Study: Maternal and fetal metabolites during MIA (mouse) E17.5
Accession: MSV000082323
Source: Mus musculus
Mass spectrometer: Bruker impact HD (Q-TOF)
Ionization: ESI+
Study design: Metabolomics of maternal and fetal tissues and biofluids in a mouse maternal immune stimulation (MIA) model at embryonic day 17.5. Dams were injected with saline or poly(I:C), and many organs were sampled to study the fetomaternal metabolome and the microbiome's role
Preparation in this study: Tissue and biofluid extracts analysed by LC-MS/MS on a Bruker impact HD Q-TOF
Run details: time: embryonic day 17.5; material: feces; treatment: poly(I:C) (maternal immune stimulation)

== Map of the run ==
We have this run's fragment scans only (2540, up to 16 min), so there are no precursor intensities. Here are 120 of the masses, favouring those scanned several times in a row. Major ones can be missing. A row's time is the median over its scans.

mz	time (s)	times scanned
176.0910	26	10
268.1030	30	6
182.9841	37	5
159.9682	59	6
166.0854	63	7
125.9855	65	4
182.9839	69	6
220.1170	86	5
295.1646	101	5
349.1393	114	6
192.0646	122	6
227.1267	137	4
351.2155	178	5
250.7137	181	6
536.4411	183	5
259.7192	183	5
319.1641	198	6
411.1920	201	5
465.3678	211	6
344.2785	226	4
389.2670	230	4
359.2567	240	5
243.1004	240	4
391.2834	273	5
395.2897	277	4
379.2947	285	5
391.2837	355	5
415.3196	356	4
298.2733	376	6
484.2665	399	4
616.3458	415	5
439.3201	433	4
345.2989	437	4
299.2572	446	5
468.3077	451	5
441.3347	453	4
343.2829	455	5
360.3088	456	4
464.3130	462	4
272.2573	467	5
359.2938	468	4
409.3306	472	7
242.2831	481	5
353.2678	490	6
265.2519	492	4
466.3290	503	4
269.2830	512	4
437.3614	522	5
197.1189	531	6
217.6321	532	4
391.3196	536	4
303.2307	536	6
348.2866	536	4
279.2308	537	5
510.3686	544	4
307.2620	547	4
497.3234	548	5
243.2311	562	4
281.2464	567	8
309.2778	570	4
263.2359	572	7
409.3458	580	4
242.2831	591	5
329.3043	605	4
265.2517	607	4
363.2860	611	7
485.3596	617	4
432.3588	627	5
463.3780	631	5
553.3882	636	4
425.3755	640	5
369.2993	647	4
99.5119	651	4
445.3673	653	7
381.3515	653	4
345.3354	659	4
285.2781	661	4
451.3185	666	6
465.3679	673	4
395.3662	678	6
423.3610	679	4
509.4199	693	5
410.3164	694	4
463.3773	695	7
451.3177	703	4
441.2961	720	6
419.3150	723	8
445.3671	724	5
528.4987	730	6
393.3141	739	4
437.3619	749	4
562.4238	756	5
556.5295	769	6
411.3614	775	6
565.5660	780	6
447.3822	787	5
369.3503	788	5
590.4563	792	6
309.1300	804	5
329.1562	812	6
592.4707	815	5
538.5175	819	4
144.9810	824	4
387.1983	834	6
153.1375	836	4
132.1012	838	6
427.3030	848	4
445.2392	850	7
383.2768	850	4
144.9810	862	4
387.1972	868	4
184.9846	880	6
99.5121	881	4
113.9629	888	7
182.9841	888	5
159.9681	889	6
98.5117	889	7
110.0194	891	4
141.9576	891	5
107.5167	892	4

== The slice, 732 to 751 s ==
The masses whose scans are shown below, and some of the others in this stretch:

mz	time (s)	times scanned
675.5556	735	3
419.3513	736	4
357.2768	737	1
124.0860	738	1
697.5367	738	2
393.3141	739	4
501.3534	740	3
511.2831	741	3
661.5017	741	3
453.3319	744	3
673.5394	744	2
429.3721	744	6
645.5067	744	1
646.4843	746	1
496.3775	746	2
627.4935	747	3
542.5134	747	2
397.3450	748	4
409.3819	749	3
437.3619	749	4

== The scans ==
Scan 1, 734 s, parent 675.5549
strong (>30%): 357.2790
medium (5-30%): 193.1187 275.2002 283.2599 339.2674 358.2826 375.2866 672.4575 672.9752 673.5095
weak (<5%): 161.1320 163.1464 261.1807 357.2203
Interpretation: Likely formula C42H74O6 ([M+H]+, ion C42H75O6+). Class: Steroids and steroid derivatives.
Structure candidates for C42H74O6 [M+H]+, most likely first: CCCCCCC(O)CCCCCCCCCCC(=O)OC1CCC2(C)C(CCC3C2CC(O)C2(C)C(C(C)CCC(=O)O)CCC32)C1 (in silico), p=0.08; CCCCCCC(O)CCCCCCCCCCC(=O)OC1CCC2(C)C(C1)CC(O)C1C2CCC2(C)C(C(C)CCC(=O)O)CCC12 (in silico), p=0.06; other, p=0.86
Peak formulas, by exact mass: 375.2866 C24H39O3+; 357.2790 C24H37O2+; 339.2674 C24H35O+; 283.2599 C18H35O2+; 275.2002 C18H27O2+; 163.1464 C12H19+; 161.1320 C12H17+

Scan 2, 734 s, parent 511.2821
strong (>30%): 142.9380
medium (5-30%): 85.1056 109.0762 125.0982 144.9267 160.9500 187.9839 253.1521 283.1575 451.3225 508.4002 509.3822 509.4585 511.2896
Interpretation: Small ions: 109.0762 C6H9N2+.

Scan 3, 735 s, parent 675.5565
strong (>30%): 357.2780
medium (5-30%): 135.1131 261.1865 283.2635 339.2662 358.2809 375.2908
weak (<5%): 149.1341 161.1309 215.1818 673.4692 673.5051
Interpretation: Likely formula C42H74O6 ([M+H]+, ion C42H75O6+). This scan alone may not settle the call.
Structure candidates for C42H74O6 [M+H]+, most likely first: CCCCCCC(O)CCCCCCCCCCC(=O)OC1CCC2(C)C(CCC3C2CC(O)C2(C)C(C(C)CCC(=O)O)CCC32)C1 (in silico), p=0.06; CCCCCCC(O)CCCCCCCCCCC(=O)OC1CCC2(C)C(C1)CC(O)C1C2CCC2(C)C(C(C)CCC(=O)O)CCC12 (in silico), p=0.04; other, p=0.90
Peak formulas, by exact mass: 357.2780 C24H37O2+; 339.2662 C24H35O+; 283.2635 C18H35O2+; 161.1309 C12H17+

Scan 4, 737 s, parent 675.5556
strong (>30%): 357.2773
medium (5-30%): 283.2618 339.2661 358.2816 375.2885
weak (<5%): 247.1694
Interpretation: Likely formula C42H74O6 ([M+H]+, ion C42H75O6+). Class: Steroids and steroid derivatives.
Structure candidates for C42H74O6 [M+H]+, most likely first: CCCCCCC(O)CCCCCCCCCCC(=O)OC1CCC2(C)C(CCC3C2CC(O)C2(C)C(C(C)CCC(=O)O)CCC32)C1 (in silico), p=0.08; CCCCCCC(O)CCCCCCCCCCC(=O)OC1CCC2(C)C(C1)CC(O)C1C2CCC2(C)C(C(C)CCC(=O)O)CCC12 (in silico), p=0.06; other, p=0.86
Peak formulas, by exact mass: 375.2885 C24H39O3+; 357.2773 C24H37O2+; 339.2661 C24H35O+; 283.2618 C18H35O2+; 247.1694 C16H23O2+

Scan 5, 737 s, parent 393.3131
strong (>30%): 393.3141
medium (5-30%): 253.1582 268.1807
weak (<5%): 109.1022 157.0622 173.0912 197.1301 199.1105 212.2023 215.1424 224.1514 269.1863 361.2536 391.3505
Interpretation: Best ion formula, uncertain: C28H41O+.
Structure candidates for C28H40O [M+H]+, most likely first: Ergosta-4,6,8(14),22-tetraen-3-one, CC(C)C(C)C=CC(C)C1CCC2=C3C=CC4=CC(=O)CCC4(C)C3CCC21C, p=0.46; other, p=0.54
Peak formulas, by exact mass: 393.3141 precursor; 268.1807 C19H24O+•; 253.1582 C18H21O+; 215.1424 C15H19O+; 199.1105 C14H15O+; 197.1301 C15H17+

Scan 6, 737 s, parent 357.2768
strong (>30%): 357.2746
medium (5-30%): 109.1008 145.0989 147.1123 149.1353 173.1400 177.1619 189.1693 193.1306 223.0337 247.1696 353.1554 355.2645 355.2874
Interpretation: Best ion formula, uncertain: C24H37O2+. Possibly formed in the source.

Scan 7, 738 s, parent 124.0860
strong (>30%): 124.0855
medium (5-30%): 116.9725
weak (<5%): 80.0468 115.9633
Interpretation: Best ion formula, uncertain: C6H10N3+. This scan alone may not settle the call.

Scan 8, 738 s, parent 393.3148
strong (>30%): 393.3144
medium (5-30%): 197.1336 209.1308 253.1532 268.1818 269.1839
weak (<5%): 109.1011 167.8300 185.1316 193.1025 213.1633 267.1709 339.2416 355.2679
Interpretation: Best ion formula, uncertain: C28H41O+. This scan alone may not settle the call.

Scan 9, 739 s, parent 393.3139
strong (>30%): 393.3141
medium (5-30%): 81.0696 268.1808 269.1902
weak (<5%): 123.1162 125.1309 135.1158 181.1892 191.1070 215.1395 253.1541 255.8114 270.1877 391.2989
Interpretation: Best ion formula, uncertain: C28H41O+.
Structure candidates, most likely first: Ergosterol peroxide, CC(C)C(C)C=CC(C)C1CCC2C1(C)CCC1C23C=CC2(CC(O)CCC12C)OO3 as [M+H-2H2O]+, p=0.09; Ergosta-4,6,8(14),22-tetraen-3-one, CC(C)C(C)C=CC(C)C1CCC2=C3C=CC4=CC(=O)CCC4(C)C3CCC21C as [M+H]+, p=0.05; other, p=0.86
Peak formulas, by exact mass: 393.3141 precursor; 269.1902 C19H25O+; 268.1808 C19H24O+•; 135.1158 C10H15+; 125.1309 C9H17+; 123.1162 C9H15+; 81.0696 C6H9+

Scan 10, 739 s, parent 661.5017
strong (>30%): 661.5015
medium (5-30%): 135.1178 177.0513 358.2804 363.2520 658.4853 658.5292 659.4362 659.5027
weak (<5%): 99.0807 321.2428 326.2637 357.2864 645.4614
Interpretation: Small ions: 99.0807 C6H11O+.

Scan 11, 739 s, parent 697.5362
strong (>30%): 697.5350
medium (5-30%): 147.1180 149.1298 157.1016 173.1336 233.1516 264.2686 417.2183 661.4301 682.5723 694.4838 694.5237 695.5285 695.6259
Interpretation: Appears at about the same time as scan 1, and the two masses fit one molecule, C42H74O6, as [M+H]+ there and [M+Na]+ here. That would make the ion C42H74NaO6+.

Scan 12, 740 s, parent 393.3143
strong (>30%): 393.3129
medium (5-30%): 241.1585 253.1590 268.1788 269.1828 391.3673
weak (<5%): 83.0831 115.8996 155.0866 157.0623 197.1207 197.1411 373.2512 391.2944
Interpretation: Best ion formula, uncertain: C28H41O+. This scan alone may not settle the call.

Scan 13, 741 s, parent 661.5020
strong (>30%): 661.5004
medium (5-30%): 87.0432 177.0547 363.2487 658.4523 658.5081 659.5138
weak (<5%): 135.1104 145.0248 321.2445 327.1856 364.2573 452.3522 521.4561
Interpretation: Small ions: 87.0432 C4H7O2+.

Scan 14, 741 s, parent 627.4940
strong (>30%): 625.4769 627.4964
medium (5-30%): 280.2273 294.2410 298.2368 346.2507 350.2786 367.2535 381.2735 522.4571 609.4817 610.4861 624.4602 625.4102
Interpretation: Precursor loses H2O to 609.4817.

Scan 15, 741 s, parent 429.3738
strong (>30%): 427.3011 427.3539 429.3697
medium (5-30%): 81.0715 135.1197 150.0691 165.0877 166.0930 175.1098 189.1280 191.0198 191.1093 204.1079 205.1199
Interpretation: Ion formula C29H49O2+; adduct and structure open. This scan alone may not settle the call.

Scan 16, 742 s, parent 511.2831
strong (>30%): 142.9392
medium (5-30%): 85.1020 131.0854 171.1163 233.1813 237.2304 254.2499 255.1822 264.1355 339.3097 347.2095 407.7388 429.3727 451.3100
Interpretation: Small ions: 171.1163 C13H15+, 131.0854 C10H11+.

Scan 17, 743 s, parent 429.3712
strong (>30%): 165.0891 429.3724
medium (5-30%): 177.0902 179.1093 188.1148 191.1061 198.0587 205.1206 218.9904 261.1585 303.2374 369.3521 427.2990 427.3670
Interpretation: Ion formula C29H49O2+; adduct and structure open.

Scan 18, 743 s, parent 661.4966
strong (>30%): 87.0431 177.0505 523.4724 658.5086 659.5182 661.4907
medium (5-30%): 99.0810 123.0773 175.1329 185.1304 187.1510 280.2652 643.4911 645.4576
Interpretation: Small ions: 99.0810 C6H11O+, 87.0431 C4H7O2+.

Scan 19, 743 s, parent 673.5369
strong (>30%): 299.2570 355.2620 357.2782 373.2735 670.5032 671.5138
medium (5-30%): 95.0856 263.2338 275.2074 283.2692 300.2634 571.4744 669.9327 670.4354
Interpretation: Best ion formula, uncertain: C42H73O6+.
Peak formulas, by exact mass: 373.2735 C24H37O3+; 357.2782 C24H37O2+; 355.2620 C24H35O2+; 299.2570 C18H35O3+; 263.2338 C18H31O+; 95.0856 C7H11+

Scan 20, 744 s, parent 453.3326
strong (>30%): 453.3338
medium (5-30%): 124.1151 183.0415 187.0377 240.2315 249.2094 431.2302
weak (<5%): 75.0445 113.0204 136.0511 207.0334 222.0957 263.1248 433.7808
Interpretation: Small ions: 75.0445 C3H7O2+.

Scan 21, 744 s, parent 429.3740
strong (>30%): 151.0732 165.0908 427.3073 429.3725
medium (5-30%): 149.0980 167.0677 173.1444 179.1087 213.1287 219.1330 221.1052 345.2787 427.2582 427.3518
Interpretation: Best ion formula, uncertain: C29H49O2+. This scan alone may not settle the call. Some main peaks are unassigned, so the spectrum may be mixed.

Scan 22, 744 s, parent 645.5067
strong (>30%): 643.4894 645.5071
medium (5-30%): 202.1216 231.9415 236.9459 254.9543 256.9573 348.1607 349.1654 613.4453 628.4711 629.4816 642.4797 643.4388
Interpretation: Unassigned.

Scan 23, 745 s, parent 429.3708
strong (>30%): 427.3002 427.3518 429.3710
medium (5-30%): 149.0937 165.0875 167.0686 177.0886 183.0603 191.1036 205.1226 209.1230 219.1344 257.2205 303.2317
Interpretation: Ion formula C29H49O2+; adduct and structure open. This scan alone may not settle the call.

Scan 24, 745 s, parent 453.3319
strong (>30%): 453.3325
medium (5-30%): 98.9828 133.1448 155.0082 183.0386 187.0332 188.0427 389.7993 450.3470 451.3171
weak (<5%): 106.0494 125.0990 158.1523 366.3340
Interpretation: Small ions: 133.1448 C5H17N4+, 106.0494 C3H8NO3+.

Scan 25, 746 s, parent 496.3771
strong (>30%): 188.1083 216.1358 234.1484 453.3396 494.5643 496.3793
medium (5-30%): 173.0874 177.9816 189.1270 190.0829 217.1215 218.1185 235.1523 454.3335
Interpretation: Likely formula C32H49NO3 ([M+H]+, ion C32H50NO3+). This scan alone may not settle the call.
Peak formulas, by exact mass: 496.3793 precursor; 234.1484 C14H20NO2+; 217.1215 C14H17O2+; 216.1358 C14H18NO+; 189.1270 C13H17O+

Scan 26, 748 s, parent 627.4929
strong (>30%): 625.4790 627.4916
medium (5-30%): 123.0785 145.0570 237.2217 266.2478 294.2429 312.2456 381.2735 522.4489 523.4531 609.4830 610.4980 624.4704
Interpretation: Precursor loses H2O to 609.4830.

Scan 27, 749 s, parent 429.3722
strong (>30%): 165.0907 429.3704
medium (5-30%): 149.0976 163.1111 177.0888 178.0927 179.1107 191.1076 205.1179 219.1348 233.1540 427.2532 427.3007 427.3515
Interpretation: Ion formula C29H49O2+; adduct and structure open. This scan alone may not settle the call.

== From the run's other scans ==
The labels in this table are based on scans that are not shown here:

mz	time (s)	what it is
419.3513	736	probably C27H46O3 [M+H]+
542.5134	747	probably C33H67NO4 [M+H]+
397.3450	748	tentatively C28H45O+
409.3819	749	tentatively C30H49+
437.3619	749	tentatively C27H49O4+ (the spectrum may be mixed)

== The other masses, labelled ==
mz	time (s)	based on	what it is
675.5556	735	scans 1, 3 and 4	probably C42H74O6 [M+H]+
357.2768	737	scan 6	tentatively C24H37O2+
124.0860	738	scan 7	tentatively C6H10N3+
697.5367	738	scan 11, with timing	probably [M+Na]+ of the molecule that gives 675.5556 (C42H74O6)
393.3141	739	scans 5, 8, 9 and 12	tentatively C28H41O+
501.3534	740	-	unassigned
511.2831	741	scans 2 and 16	unassigned
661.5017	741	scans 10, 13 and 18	unassigned
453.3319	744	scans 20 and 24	unassigned
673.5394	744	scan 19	tentatively C42H73O6+
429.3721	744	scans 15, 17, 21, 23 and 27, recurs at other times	probably C29H49O2+ (perhaps background, or a peak's tail)
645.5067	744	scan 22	unassigned
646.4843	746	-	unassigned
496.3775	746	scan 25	probably C32H49NO3 [M+H]+
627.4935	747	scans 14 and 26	unassigned

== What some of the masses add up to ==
- At 735 s, 2 masses probably come from one molecule, C42H74O6: 675.5556 [M+H]+ and 697.5367 [M+Na]+.